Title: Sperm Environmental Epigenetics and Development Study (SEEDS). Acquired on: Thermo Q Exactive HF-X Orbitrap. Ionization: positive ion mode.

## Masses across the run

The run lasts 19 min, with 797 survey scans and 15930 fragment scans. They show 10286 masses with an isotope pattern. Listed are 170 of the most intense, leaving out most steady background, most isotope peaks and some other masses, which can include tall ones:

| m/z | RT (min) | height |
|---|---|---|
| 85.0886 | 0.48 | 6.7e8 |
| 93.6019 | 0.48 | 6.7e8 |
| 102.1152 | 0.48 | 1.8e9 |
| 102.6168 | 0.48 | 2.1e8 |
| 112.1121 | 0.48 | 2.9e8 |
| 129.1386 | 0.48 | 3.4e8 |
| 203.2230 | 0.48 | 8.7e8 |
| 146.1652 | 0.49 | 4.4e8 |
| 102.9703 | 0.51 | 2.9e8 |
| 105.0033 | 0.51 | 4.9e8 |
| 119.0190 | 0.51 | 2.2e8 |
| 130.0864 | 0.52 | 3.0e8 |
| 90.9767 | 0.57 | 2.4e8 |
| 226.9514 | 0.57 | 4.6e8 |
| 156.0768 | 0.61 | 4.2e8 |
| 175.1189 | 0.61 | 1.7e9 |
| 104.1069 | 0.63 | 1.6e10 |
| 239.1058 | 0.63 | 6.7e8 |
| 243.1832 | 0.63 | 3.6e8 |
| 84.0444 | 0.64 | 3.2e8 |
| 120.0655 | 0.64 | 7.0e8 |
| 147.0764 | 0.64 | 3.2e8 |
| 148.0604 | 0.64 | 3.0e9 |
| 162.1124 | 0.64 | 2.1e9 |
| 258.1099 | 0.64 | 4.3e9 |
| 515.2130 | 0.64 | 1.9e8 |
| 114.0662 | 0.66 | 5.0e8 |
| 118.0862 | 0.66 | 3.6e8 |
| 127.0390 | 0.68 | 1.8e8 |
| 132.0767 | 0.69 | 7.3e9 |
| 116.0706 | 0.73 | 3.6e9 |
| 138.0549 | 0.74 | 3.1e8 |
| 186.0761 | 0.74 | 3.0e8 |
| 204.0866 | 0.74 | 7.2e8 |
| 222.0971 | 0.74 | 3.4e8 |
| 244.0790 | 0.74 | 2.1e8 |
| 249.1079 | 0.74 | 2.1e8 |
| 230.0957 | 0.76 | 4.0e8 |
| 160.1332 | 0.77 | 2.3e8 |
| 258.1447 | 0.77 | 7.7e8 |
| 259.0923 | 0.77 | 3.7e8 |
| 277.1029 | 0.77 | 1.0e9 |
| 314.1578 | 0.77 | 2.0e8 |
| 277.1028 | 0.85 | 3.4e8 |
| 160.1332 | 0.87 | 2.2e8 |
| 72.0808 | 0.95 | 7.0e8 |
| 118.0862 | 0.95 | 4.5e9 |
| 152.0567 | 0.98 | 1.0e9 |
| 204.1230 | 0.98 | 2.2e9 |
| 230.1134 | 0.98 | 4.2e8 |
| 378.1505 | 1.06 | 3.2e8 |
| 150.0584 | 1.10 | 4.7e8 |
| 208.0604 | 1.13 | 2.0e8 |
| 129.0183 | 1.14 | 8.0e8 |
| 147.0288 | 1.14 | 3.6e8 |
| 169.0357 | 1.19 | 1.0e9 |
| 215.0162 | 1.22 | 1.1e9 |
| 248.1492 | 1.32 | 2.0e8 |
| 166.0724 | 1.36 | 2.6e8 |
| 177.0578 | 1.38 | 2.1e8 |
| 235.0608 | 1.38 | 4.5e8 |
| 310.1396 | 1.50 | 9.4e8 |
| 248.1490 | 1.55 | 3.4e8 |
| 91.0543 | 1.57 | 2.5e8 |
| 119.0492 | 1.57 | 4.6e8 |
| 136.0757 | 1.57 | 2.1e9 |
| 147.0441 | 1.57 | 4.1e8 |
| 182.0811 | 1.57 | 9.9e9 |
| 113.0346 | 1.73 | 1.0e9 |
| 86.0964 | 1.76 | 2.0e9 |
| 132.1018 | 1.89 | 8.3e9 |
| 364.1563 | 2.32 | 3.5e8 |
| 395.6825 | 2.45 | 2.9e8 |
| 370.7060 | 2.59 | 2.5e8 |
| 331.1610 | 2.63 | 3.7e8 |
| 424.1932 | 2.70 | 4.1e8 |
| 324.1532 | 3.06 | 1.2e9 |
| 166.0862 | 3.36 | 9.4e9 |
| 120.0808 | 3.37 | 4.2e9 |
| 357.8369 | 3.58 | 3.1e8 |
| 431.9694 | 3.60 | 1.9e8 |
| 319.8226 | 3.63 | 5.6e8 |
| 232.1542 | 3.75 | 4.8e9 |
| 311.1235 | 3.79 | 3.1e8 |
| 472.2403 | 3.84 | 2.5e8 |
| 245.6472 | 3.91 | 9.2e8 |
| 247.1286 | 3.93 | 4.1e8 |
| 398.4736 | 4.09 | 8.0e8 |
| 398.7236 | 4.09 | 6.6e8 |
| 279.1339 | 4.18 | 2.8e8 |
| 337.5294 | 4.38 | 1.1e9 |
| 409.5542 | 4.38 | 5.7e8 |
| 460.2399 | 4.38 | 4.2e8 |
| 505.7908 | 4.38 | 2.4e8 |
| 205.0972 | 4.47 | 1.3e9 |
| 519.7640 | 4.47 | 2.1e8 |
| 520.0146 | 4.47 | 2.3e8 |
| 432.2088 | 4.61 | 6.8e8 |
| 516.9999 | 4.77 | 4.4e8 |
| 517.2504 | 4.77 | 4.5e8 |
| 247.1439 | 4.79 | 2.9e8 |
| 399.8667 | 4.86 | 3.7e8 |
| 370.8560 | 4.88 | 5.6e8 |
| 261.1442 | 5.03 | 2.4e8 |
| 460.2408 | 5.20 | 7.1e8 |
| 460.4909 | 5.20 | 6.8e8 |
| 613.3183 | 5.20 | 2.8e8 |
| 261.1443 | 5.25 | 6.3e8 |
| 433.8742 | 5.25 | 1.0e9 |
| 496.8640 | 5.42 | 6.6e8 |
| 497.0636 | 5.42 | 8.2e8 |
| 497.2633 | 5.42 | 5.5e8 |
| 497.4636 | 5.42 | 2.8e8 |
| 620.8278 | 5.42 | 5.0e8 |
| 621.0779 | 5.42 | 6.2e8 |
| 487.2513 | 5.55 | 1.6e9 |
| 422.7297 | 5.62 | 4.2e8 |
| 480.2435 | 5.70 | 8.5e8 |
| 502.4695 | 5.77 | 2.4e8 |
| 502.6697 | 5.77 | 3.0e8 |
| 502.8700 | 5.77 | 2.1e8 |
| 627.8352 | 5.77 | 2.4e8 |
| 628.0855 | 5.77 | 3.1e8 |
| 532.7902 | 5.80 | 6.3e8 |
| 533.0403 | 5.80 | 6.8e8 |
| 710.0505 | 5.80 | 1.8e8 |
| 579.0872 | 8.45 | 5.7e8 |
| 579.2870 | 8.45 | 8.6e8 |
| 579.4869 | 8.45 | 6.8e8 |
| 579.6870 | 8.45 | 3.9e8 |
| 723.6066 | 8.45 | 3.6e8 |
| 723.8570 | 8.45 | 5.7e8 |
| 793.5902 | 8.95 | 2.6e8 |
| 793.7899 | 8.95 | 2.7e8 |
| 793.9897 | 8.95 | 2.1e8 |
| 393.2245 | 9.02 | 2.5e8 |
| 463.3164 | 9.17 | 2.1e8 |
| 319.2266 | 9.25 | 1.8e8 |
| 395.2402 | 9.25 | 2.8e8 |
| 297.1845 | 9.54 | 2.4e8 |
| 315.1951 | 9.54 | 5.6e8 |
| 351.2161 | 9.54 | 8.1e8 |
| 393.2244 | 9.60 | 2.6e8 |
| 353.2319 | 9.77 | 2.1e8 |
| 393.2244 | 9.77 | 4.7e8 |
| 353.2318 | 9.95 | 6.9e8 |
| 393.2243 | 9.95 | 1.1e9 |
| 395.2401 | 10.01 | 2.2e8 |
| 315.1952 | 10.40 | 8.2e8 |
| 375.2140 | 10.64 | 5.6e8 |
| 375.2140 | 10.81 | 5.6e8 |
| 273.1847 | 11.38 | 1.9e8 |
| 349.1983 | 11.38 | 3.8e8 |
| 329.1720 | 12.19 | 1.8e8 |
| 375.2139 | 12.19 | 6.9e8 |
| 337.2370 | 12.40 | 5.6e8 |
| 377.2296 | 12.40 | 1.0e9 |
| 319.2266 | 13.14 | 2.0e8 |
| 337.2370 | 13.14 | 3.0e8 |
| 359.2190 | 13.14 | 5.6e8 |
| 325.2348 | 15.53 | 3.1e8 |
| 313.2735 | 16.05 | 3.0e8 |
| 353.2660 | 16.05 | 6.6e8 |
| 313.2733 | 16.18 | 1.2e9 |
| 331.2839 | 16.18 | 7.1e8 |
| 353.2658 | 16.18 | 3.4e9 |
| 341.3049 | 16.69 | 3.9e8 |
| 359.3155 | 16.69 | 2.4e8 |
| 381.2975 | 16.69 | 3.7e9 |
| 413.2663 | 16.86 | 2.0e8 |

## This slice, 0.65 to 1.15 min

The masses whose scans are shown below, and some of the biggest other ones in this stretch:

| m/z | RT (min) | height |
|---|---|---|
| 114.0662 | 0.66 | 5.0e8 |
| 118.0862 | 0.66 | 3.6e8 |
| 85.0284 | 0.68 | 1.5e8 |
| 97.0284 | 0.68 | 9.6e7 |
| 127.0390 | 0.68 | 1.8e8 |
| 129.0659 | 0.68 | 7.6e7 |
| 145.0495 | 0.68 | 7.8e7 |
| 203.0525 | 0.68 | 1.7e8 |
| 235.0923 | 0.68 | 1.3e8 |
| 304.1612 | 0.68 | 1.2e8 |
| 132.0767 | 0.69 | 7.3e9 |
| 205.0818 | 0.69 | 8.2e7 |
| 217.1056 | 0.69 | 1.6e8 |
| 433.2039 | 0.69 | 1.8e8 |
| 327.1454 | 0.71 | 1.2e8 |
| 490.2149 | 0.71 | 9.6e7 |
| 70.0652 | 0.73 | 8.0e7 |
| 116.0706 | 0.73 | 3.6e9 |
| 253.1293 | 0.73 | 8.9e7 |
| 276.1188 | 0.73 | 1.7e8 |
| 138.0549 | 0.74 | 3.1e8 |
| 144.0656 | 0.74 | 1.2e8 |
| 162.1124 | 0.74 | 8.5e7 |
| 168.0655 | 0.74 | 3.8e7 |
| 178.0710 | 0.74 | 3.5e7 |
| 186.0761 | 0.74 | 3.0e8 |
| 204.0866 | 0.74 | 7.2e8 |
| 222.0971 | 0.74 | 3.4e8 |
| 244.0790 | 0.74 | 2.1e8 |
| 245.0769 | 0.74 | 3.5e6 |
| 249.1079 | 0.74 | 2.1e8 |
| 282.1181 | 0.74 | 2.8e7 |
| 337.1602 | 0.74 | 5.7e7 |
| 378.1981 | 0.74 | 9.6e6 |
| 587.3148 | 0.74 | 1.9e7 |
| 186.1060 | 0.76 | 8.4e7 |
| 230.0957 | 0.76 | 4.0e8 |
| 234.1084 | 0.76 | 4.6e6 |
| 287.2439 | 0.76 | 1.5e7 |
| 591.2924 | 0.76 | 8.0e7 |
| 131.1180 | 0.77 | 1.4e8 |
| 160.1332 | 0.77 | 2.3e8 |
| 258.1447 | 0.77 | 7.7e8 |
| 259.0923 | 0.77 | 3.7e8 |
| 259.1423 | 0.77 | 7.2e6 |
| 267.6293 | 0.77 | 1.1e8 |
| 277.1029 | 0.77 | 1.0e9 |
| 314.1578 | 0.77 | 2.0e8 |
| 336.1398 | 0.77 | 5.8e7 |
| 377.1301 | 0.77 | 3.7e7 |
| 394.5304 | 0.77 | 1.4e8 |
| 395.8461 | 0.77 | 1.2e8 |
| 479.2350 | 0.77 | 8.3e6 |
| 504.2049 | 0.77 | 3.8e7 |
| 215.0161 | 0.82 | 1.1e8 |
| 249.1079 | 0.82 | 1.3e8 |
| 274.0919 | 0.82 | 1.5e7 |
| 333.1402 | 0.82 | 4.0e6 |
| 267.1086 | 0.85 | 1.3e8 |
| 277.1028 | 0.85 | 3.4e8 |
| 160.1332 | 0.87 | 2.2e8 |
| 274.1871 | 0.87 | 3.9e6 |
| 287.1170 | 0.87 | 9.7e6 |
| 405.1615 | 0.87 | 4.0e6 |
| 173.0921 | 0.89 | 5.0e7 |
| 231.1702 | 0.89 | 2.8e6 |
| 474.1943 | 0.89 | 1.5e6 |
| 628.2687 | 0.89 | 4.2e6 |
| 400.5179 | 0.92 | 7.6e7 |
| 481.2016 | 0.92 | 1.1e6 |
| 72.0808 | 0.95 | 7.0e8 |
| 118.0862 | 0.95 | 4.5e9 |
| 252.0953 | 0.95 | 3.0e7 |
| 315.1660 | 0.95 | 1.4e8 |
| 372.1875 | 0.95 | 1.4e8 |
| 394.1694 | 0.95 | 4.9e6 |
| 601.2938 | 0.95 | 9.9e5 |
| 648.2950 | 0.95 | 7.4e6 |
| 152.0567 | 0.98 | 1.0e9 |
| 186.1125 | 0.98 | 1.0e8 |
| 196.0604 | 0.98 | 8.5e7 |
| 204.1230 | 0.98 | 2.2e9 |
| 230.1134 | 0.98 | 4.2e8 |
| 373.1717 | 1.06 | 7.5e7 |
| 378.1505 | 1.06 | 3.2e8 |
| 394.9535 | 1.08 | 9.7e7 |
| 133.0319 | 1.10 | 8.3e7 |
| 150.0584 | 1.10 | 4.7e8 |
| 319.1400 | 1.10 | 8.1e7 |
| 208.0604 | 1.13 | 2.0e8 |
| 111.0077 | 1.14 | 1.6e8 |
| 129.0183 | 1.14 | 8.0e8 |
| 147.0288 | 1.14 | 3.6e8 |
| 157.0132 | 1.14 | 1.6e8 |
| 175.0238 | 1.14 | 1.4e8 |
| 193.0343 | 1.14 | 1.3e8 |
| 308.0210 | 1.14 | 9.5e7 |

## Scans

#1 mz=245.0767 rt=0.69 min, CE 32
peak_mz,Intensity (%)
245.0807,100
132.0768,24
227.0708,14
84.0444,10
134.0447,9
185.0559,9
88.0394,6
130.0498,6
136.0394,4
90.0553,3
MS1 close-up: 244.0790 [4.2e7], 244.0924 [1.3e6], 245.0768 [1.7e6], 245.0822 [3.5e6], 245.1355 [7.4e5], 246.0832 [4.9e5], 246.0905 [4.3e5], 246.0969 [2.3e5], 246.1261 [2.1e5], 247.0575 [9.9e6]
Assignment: Precursor loses C2H4O2 to 185.0559. Low-mass fragments fit 130.0498 C5H8NO3+, 90.0553 C3H8NO2+, 88.0394 C3H6NO2+, 84.0444 C4H6NO+. Often a marker: 84.0444 (glutamate or glutamine fragment); isomers are possible. No formula scored well. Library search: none. The spectrum may be mixed.

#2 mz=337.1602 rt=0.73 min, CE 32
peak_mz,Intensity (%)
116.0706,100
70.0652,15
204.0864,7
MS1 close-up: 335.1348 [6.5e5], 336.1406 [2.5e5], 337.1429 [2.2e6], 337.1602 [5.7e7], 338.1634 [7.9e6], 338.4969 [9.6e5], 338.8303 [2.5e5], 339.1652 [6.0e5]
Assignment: Ion formula probably C13H25N2O8+. (p = 0.60).
Candidates for C13H24N2O8 [M+H]+, with the chance of each:
CC(=O)NC1C(O)OC(CO)C(O)C1OC(C)CNCC(=O)O 0.43
other 0.57

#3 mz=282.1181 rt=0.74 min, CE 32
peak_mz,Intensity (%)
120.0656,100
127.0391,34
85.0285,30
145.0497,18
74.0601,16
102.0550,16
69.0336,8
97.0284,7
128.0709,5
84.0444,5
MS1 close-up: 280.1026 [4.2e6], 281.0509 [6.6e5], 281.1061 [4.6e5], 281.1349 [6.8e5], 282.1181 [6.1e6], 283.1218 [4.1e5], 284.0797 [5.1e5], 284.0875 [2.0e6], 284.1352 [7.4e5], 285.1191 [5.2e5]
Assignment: C10H20NO8+; most likely C10H19NO8 as [M+H]+. No structure assigned. (p = 0.99). Class: Carboxylic acids and derivatives.
Candidates for C10H19NO8 [M+H]+, with the chance of each:
CC(O)C(NC1(CO)OC(CO)C(O)C1O)C(=O)O 0.18
CC(O)C(NC1OC(CO)C(O)C(O)C1O)C(=O)O 0.15
CC(OCC1OC(O)C(O)C(O)C1O)C(N)C(=O)O 0.06
O-(alpha-mannosyl)-threonine, CC(OC1OC(CO)C(O)C(O)C1O)C(N)C(=O)O 0.05
other 0.56

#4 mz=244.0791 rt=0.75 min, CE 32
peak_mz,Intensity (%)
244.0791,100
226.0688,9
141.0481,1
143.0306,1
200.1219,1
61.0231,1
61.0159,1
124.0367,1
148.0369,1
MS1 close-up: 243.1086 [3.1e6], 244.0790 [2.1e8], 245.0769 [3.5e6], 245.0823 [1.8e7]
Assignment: The ion is C8H15NNaO6+. (p = 0.98) Class: Organooxygen compounds.

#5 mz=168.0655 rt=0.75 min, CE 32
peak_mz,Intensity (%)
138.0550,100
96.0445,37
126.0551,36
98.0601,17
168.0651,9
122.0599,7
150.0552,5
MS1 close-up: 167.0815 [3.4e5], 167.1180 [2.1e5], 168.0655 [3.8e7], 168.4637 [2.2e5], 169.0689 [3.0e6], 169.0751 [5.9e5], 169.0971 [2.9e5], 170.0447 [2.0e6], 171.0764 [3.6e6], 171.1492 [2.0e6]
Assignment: Level 3: related to the [M+H-2H2O]+ ion of N-Acetyl-D-Mannosamine, CC(O)=NC(C=O)C(O)C(O)C(O)CO, with -H2O (-18.0106 Da). (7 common, 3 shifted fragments) Ion formula C8H10NO3+. Treat the relationship as a lead only.

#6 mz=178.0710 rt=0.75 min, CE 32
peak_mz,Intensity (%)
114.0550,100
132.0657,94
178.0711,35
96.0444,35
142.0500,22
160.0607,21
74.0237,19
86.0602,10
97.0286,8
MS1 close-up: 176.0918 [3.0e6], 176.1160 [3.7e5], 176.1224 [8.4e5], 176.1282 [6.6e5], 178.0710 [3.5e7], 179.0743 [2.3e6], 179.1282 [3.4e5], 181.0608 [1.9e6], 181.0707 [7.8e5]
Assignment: The ion is C6H12NO5+. (p = 1.00) Class: Carboxylic acids and derivatives.

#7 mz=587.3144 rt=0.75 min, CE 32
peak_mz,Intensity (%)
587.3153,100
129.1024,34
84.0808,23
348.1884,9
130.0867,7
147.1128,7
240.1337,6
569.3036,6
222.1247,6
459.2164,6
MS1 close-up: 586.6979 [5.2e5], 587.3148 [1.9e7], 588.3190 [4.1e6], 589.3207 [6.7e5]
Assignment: Precursor loses H2O to 569.3036. C24H43N8O9+; most likely C24H42N8O9 as [M+H]+. No structure assigned. (p = 0.88).
Candidates for C24H42N8O9 [M+H]+, with the chance of each:
NCCCCC(NC(=O)C(CO)NC(=O)CNC(=O)CNC(=O)C(CCCCN)NC(=O)C1CCC(=O)N1)C(=O)O (in silico) 0.12
other 0.88

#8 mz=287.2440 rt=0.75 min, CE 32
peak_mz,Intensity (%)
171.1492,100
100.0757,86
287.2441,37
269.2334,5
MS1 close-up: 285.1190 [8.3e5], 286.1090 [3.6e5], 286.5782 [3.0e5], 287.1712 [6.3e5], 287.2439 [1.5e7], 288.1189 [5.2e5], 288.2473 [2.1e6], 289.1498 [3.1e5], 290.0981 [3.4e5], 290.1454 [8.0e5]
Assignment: [M+H]+ of C14H30N4O2, probably N1,N12-Diacetylspermine, CC(=O)NCCCNCCCCNCCCNC(C)=O. (p = 0.73). Class: Carboximidic acids and derivatives.
Candidates for C14H30N4O2 [M+H]+, with the chance of each:
N1,N12-Diacetylspermine, CC(=O)NCCCNCCCCNCCCNC(C)=O 0.73
other 0.27

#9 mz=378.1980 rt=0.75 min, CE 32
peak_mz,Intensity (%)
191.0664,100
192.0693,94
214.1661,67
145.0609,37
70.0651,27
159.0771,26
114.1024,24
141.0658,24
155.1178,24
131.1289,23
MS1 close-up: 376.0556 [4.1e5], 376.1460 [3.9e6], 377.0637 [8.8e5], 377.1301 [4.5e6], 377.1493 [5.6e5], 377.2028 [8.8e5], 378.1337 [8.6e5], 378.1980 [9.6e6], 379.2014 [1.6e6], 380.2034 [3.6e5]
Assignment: Ion formula probably C14H28N5O7+. This ion alone may not settle the call. (p = 0.75)

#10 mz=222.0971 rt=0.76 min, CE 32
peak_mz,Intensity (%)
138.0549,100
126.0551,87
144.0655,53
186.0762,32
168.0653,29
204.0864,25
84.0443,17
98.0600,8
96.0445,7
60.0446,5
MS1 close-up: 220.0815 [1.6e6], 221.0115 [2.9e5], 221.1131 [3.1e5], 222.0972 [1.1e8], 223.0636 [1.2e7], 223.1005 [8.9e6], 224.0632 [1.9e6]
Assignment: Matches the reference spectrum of N-acetylglucosamine. Formula C8H15NO6, ion [M+H]+, structure C(O)C1OC(O)C(N=C(C)O)C(O)C1O. The isomer N-Acetyl-D-Mannosamine (CC(O)=NC(C=O)C(O)C(O)C(O)CO) fits about as well. (Organic oxygen compounds / Organooxygen compounds)

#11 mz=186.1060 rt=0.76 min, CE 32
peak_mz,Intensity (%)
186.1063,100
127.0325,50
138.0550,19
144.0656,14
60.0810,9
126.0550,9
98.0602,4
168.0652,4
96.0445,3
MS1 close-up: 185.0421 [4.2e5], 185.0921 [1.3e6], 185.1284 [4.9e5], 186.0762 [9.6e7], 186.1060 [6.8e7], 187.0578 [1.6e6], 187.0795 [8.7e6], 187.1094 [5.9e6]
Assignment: Precursor loses C3H9N to 127.0325. Ion formula probably C8H16N3S+. May be an in-source fragment. (p = 0.53) The spectrum may be mixed.

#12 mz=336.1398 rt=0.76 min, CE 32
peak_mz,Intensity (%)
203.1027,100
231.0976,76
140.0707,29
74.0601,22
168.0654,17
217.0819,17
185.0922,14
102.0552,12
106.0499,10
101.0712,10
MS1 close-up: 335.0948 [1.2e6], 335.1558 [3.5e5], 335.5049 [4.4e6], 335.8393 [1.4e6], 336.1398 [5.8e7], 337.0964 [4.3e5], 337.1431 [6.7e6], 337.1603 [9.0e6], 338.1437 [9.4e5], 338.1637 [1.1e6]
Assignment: Tentatively Thr-Glu-Ser, CC(O)C(N)C(=O)NC(CCC(=O)O)C(=O)NC(CO)C(=O)O or a related isomer (C12H21N3O8, [M+H]+). (p = 0.52). Class: Polypeptides.
Candidates for C12H21N3O8 [M+H]+, with the chance of each:
Thr-Glu-Ser, CC(O)C(N)C(=O)NC(CCC(=O)O)C(=O)NC(CO)C(=O)O 0.38
other 0.62

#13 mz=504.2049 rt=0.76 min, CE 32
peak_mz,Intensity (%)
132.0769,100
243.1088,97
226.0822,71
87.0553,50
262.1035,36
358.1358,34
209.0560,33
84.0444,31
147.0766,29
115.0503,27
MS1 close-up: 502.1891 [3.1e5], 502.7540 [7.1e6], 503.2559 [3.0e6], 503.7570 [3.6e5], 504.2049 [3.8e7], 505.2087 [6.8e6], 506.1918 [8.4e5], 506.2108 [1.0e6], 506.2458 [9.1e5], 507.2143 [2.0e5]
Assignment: C18H30N7O10+; most likely C18H29N7O10 as [M+H]+. No structure assigned. (p = 1.00). Class: Polypeptides.
Candidates for C18H29N7O10 [M+H]+, with the chance of each:
NC(=O)CCC(NC(=O)C(CC(=O)O)NC(=O)C(CCC(N)=O)NC(=O)C(N)CC(N)=O)C(=O)O (in silico) 0.21
other 0.79

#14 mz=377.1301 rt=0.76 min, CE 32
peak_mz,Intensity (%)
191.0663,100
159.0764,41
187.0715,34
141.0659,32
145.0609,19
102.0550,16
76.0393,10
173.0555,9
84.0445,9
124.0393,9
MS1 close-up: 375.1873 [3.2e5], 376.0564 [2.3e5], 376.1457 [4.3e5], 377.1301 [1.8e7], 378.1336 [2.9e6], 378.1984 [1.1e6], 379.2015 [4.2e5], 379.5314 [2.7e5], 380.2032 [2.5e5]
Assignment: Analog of Epitalon (CC(N)C(=O)NC(CCC(=O)O)C(=O)NC(CC(=O)O)C(=O)NCC(=O)O); mass difference -14.0157, -CH2. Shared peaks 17, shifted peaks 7. Formula C13H20N4O9, [M+H]+. The formula is firmer than the structure.

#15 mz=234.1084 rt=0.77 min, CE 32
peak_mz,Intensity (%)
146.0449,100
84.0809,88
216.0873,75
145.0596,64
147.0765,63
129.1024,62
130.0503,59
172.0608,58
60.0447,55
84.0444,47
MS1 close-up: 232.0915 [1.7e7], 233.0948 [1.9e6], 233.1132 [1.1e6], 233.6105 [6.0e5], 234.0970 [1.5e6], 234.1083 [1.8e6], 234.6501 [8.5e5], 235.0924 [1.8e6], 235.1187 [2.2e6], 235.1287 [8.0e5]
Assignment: Low-mass fragments fit 147.0765 C5H11N2O3+, 146.0449 C5H8NO4+, 130.0503 C5H8NO3+, 129.1024 C6H13N2O+, 84.0809 C5H10N+. Often a marker: 84.0809 (lysine or pipecolate immonium); isomers are possible. No formula scored well. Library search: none. The spectrum may be mixed.

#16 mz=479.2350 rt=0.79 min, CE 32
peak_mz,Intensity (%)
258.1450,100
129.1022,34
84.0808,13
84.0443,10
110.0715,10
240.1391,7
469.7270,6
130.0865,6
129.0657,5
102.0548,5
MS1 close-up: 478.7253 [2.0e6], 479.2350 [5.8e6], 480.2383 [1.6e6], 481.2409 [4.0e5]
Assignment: Low-mass fragments fit 130.0865 C6H12NO2+, 129.1022 C6H13N2O+, 110.0715 C5H8N3+, 84.0808 C5H10N+, 84.0443 C4H6NO+. Tentative formulas, best first: C19H35N4O10+, score 0.24. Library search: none.

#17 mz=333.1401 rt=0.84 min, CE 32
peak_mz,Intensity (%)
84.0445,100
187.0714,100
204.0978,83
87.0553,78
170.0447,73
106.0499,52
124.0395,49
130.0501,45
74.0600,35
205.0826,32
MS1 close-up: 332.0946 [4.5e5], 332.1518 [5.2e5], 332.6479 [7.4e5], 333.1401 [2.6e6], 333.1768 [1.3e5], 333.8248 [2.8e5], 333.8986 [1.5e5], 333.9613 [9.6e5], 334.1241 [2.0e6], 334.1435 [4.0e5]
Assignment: C12H21N4O7+; most likely C12H20N4O7 as [M+H]+. No structure assigned. (p = 0.97). Class: Carboxylic acids and derivatives.
Candidates for C12H20N4O7 [M+H]+, with the chance of each:
CC(NC(=O)C(CC(N)=O)NC(=O)CCC(N)C(=O)O)C(=O)O (in silico) 0.11
other 0.89

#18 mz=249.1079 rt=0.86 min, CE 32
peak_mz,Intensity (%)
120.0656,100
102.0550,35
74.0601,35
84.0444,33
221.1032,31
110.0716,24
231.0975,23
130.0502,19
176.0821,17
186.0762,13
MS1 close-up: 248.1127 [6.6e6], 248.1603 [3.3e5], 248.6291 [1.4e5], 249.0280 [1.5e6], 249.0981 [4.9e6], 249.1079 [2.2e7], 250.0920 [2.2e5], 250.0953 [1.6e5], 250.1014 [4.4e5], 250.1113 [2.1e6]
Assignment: Formula C9H16N2O6, ion [M+H]+. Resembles Glu-Thr (CC(O)C(NC(=O)C(N)CCC(=O)O)C(=O)O) but not peak for peak; possibly an isomer. (Carboxylic acids and derivatives)

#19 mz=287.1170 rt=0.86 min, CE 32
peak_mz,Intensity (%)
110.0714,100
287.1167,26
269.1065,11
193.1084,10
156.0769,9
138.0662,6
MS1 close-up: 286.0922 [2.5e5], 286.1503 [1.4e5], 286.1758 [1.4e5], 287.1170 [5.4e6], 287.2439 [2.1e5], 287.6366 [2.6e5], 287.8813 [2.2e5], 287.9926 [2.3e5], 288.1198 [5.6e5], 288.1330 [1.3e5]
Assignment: C11H19N4O3S+; most likely C11H18N4O3S as [M+H]+. No structure assigned. (p = 0.97) Class: Carboxylic acids and derivatives.

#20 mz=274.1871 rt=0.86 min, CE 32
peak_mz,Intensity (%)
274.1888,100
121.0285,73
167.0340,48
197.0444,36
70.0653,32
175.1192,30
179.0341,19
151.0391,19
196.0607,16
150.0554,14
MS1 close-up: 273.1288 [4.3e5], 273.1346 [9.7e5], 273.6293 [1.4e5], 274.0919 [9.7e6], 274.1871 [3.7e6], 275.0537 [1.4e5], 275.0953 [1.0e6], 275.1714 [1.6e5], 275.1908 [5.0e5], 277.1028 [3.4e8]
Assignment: Ion formula probably C11H24N5O3+. This spectrum alone may not be enough to confirm it. (p = 0.72) The spectrum may be mixed.

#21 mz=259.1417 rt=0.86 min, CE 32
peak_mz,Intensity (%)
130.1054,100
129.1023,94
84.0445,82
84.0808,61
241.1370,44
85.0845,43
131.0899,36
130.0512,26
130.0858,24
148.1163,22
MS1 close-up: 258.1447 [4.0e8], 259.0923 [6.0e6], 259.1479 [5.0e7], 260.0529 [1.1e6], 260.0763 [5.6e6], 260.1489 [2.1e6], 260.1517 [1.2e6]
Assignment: Low-mass fragments fit 129.1023 C6H13N2O+, 84.0808 C5H10N+, 84.0445 C4H6NO+. Often a marker: 84.0808 (lysine or pipecolate immonium), 84.0445 (glutamate or glutamine fragment); isomers are possible. No formula scored well. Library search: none. The spectrum may be mixed.

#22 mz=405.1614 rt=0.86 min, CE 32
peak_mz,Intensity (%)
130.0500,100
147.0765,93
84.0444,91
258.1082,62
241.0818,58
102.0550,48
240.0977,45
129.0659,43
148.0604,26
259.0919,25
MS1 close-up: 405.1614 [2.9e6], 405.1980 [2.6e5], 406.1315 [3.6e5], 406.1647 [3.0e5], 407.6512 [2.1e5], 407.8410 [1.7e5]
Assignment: C15H25N4O9+; most likely C15H24N4O9 as [M+H]+. No structure assigned. (p = 0.99)

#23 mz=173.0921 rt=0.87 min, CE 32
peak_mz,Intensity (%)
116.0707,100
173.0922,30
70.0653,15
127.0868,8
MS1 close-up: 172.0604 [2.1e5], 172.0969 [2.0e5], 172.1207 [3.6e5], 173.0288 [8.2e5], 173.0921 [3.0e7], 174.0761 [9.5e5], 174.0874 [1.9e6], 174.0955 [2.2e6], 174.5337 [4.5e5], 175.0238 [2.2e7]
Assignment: [M+H]+ of C7H12N2O3: Glycyl-L-proline, NCC(=O)N1CCCC1C(=O)O, or an isomer much like it. (p = 0.90) Class: Carboxylic acids and derivatives.

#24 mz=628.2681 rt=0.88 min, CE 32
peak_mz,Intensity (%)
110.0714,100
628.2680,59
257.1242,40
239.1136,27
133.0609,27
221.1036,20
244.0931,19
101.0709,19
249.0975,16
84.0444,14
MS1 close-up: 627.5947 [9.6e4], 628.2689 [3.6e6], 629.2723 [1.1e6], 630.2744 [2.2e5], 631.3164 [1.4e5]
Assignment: C24H38N9O11+; most likely C24H37N9O11 as [M+H]+. No structure assigned. (p = 1.00). Class: Polypeptides.
Candidates for C24H37N9O11 [M+H]+, with the chance of each:
CC(O)C(NC(=O)C(Cc1cnc[nH]1)NC(=O)C(CCC(N)=O)NC(=O)C(CCC(N)=O)NC(=O)C(N)CC(=O)O)C(=O)O (in silico) 0.20
other 0.80

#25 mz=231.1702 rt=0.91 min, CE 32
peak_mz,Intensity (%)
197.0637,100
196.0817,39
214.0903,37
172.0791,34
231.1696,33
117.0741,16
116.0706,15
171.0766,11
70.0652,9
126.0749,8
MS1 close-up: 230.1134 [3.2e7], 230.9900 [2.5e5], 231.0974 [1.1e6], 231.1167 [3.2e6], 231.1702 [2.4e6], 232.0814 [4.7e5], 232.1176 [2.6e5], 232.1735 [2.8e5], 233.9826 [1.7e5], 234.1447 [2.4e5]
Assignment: Low-mass fragments fit 116.0706 C5H10NO2+, 70.0652 C4H8N+. No formula scored well. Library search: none. The spectrum may be mixed.

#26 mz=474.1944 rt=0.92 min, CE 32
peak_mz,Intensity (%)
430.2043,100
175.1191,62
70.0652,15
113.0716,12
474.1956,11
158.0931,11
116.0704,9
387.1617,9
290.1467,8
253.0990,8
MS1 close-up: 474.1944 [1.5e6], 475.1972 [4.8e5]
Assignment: Precursor loses CO2 to 430.2043. Low-mass fragments fit 116.0704 C5H10NO2+, 113.0716 C5H9N2O+, 70.0652 C4H8N+. No formula scored well. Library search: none.

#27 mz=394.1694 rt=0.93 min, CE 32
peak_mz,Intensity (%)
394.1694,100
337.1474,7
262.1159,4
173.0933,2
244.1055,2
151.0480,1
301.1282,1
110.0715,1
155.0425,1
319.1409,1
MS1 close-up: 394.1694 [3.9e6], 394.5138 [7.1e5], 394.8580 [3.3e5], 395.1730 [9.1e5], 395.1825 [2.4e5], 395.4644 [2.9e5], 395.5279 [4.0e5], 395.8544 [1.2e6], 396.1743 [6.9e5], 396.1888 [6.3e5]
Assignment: C15H25N5NaO6+; most likely C15H25N5O6 as [M+Na]+. No structure assigned. (p = 0.99).
Candidates for C15H25N5O6 [M+Na]+, with the chance of each:
NCCCCC(NC(=O)C1CCC(=O)N1)C(=O)NCC(=O)NCC(=O)O (in silico) 0.15
other 0.85

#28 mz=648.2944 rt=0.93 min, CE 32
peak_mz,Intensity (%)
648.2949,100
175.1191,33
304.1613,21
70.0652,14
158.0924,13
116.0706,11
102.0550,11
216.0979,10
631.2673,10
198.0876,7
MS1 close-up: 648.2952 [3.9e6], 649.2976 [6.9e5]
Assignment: C24H42N9O12+; most likely C24H41N9O12 as [M+H]+. No structure assigned. (p = 0.99). Class: Polypeptides.
Candidates for C24H41N9O12 [M+H]+, with the chance of each:
CC(O)C(NC(=O)C(N)CC(N)=O)C(=O)NC(CCC(=O)O)C(=O)NC(CCC(=O)O)C(=O)NC(CCCNC(=N)N)C(=O)O (in silico) 0.13
other 0.87

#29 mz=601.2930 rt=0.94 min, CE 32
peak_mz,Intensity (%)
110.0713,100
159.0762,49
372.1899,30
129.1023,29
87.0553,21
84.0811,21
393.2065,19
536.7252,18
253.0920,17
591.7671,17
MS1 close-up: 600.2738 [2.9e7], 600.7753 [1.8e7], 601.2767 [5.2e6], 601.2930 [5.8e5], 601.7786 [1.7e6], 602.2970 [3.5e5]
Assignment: Low-mass fragments fit 159.0762 C6H11N2O3+, 129.1023 C6H13N2O+, 110.0713 C5H8N3+, 87.0553 C3H7N2O+, 84.0811 C5H10N+. Often a marker: 110.0713 (histidine immonium), 84.0811 (lysine or pipecolate immonium); isomers are possible. No formula scored well. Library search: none. The spectrum may be mixed.

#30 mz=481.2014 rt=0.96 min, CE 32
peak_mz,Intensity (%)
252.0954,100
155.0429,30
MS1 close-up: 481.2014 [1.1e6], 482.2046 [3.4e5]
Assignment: The ion is C18H30N6NaO8+. (p = 0.99)

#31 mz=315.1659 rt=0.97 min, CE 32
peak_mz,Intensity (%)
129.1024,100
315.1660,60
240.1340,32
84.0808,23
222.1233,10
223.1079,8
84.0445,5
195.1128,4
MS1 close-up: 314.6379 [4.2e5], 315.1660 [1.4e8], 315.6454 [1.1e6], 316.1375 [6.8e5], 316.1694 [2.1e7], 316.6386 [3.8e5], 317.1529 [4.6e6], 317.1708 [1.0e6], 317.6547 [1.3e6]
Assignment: The ion is C13H23N4O5+. (p = 0.94)

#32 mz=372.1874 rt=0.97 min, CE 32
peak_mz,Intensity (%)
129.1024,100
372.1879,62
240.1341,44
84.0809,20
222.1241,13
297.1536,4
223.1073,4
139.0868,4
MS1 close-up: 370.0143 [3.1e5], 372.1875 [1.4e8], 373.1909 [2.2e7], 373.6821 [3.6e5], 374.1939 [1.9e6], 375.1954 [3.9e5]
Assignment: Comes out with scan 27, and together they fit one molecule, C15H25N5O6, as [M+Na]+ there and [M+H]+ here. That would make the ion C15H26N5O6+.
Candidates for C15H25N5O6 [M+H]+, with the chance of each:
NCCCCC(NC(=O)C1CCC(=O)N1)C(=O)NCC(=O)NCC(=O)O (in silico) 0.20
other 0.80

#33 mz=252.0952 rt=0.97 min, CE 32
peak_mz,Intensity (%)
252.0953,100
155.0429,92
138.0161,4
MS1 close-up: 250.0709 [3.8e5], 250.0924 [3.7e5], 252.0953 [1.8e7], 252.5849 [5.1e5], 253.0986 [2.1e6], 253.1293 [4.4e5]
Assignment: Likely prolylasparagine, NC(=O)CC(NC(=O)C1CCCN1)C(=O)O or a close isomer (C9H15N3O4, [M+Na]+). (p = 0.75)

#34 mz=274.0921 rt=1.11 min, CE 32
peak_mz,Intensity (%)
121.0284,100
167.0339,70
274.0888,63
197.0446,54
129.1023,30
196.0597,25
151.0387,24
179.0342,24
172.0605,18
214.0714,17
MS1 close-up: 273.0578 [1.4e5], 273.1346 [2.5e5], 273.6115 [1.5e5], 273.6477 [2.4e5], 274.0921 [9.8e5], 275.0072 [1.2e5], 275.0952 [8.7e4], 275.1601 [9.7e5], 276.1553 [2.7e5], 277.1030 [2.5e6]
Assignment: Putatively N-acetylneuraminate (C11H19NO9, [M+H-2H2O]+): CC(O)=NC1C(O)CC(O)(C(=O)O)OC1C(O)C(O)CO. (Organic oxygen compounds / Organooxygen compounds)

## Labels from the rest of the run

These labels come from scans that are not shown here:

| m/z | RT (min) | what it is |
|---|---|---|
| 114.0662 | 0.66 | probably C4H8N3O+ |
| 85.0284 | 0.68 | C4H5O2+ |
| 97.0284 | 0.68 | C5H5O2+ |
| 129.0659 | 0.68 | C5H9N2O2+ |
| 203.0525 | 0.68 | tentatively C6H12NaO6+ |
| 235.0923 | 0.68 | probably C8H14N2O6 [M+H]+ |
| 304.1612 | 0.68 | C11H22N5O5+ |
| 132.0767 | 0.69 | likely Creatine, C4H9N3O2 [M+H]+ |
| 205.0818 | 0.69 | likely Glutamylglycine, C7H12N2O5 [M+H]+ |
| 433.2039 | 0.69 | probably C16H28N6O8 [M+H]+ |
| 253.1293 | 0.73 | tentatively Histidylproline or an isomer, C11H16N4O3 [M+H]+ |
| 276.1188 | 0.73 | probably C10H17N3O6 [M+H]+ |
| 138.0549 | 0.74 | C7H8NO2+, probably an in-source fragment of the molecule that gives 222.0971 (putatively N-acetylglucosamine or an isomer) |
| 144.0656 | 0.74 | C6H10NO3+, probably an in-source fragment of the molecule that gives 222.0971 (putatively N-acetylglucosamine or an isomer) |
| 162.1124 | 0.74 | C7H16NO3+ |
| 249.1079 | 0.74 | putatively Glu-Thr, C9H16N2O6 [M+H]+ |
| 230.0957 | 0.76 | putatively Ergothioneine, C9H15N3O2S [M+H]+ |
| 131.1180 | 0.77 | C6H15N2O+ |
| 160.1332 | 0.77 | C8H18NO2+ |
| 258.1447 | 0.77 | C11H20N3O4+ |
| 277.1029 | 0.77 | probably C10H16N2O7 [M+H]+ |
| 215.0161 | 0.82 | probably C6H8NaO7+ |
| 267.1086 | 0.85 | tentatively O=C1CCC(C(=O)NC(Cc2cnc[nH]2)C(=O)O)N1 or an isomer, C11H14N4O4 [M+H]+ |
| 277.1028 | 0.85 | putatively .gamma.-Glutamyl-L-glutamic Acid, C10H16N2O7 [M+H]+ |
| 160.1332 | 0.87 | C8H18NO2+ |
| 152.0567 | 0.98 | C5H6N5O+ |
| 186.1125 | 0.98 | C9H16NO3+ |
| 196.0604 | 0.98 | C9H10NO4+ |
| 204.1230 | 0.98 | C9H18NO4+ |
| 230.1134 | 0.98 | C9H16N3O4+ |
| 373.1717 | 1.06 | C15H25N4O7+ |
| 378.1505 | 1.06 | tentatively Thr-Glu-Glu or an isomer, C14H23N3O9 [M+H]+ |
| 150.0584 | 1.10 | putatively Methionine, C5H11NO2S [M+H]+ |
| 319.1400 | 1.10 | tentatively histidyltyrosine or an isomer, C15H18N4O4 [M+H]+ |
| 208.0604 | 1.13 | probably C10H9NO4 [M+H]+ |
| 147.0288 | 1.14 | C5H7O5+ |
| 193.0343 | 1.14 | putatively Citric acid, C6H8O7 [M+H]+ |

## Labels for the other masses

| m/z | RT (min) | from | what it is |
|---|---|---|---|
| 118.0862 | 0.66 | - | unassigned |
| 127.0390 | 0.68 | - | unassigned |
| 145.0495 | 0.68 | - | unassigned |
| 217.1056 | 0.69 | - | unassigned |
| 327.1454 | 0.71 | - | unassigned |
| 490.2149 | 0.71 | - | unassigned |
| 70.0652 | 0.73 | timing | probably an in-source fragment of the molecule that gives 337.1602 (tentatively C13H25N2O8+) |
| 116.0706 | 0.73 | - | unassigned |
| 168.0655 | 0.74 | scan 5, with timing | C8H10NO3+, probably an in-source fragment of the molecule that gives 222.0971 (putatively N-acetylglucosamine or an isomer) |
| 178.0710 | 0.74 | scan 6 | C6H12NO5+ |
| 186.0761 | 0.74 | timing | probably [M+H-2H2O]+ of the molecule that gives 222.0971 (putatively N-acetylglucosamine or an isomer) |
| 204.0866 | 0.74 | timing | probably [M+H-H2O]+ of the molecule that gives 222.0971 (putatively N-acetylglucosamine or an isomer) |
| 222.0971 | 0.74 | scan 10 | putatively N-acetylglucosamine or an isomer, C8H15NO6 [M+H]+ |
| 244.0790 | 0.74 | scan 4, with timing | probably [M+Na]+ of the molecule that gives 222.0971 (putatively N-acetylglucosamine or an isomer) |
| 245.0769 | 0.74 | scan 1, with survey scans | probably an isotope peak of 244.0790 |
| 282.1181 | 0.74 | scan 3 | probably C10H19NO8 [M+H]+ |
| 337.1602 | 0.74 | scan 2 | tentatively C13H25N2O8+ |
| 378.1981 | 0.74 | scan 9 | tentatively C14H28N5O7+ |
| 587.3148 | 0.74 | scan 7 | probably C24H42N8O9 [M+H]+ |
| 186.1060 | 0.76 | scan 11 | tentatively C8H16N3S+ (the spectrum may be mixed) |
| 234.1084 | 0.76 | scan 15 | unassigned |
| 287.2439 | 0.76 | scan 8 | likely N1,N12-Diacetylspermine, C14H30N4O2 [M+H]+ |
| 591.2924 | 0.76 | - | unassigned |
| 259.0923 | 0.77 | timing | probably [M+H-H2O]+ of the molecule that gives 277.1029 (C10H16N2O7) |
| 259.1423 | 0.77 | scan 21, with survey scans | probably an isotope peak of 258.1447 |
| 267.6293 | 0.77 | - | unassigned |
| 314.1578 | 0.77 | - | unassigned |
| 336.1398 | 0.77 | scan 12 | tentatively Thr-Glu-Ser or an isomer, C12H21N3O8 [M+H]+ |
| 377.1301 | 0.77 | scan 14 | probably C13H20N4O9 [M+H]+ |
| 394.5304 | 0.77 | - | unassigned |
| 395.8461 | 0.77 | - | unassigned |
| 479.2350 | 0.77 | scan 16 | unassigned |
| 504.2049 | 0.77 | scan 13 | probably C18H29N7O10 [M+H]+ |
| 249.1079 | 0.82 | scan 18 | tentatively Glu-Thr or an isomer, C9H16N2O6 [M+H]+ |
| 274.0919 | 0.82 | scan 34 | putatively N-acetylneuraminate, C11H19NO9 [M+H-2H2O]+ |
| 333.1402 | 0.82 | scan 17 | probably C12H20N4O7 [M+H]+ |
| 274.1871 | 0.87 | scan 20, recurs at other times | tentatively C11H24N5O3+ (the spectrum may be mixed) (perhaps background, or a peak's tail) |
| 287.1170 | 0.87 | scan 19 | probably C11H18N4O3S [M+H]+ |
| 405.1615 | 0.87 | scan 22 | probably C15H24N4O9 [M+H]+ |
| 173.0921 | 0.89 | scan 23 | Glycyl-L-proline or an isomer, C7H12N2O3 [M+H]+ |
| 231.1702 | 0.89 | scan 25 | unassigned |
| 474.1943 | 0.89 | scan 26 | unassigned |
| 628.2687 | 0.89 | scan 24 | probably C24H37N9O11 [M+H]+ |
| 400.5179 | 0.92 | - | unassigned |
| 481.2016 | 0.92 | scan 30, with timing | probably [2M+Na]+ of the molecule that gives 252.0953 (likely prolylasparagine or an isomer) |
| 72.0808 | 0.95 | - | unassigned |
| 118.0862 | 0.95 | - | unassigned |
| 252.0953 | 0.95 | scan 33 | likely prolylasparagine or an isomer, C9H15N3O4 [M+Na]+ |
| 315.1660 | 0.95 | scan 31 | C13H23N4O5+ |
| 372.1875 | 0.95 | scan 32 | probably C15H25N5O6 [M+H]+ |
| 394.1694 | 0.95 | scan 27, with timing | probably [M+Na]+ of the molecule that gives 372.1875 (C15H25N5O6) |
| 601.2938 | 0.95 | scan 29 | unassigned |
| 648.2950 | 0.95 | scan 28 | probably C24H41N9O12 [M+H]+ |
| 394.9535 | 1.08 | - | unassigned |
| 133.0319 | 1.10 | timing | probably [M+H-NH3]+ of the molecule that gives 150.0584 (putatively Methionine) |
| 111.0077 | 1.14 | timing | probably [M+H-2H2O]+ of the molecule that gives 147.0288 (C5H6O5) |
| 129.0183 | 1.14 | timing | probably [M+H-H2O]+ of the molecule that gives 147.0288 (C5H6O5) |
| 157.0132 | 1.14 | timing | probably [M+H-2H2O]+ of the molecule that gives 193.0343 (putatively Citric acid) |
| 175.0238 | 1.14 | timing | probably [M+H-H2O]+ of the molecule that gives 193.0343 (putatively Citric acid) |
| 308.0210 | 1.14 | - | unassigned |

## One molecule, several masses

- At 0.74 min, 7 masses probably come from one molecule, putatively N-acetylglucosamine or an isomer (C8H15NO6): 222.0971 [M+H]+, 244.0790 [M+Na]+, 204.0866 [M+H-H2O]+, 186.0761 [M+H-2H2O]+, 138.0549 fragment, 144.0656 fragment and 168.0655 fragment.
- At 0.77 min, 2 masses probably come from one molecule, C10H16N2O7: 277.1029 [M+H]+ and 259.0923 [M+H-H2O]+.
- At 0.95 min, 2 masses probably come from one molecule, likely prolylasparagine or an isomer (C9H15N3O4): 252.0953 [M+Na]+ and 481.2016 [2M+Na]+.
- At 0.95 min, 2 masses probably come from one molecule, C15H25N5O6: 372.1875 [M+H]+ and 394.1694 [M+Na]+.
- At 1.10 min, 2 masses probably come from one molecule, putatively Methionine (C5H11NO2S): 150.0584 [M+H]+ and 133.0319 [M+H-NH3]+.
- At 1.14 min, 3 masses probably come from one molecule, putatively Citric acid (C6H8O7): 193.0343 [M+H]+, 175.0238 [M+H-H2O]+ and 157.0132 [M+H-2H2O]+.
- At 1.14 min, 3 masses probably come from one molecule, C5H6O5: 147.0288 [M+H]+, 129.0183 [M+H-H2O]+ and 111.0077 [M+H-2H2O]+.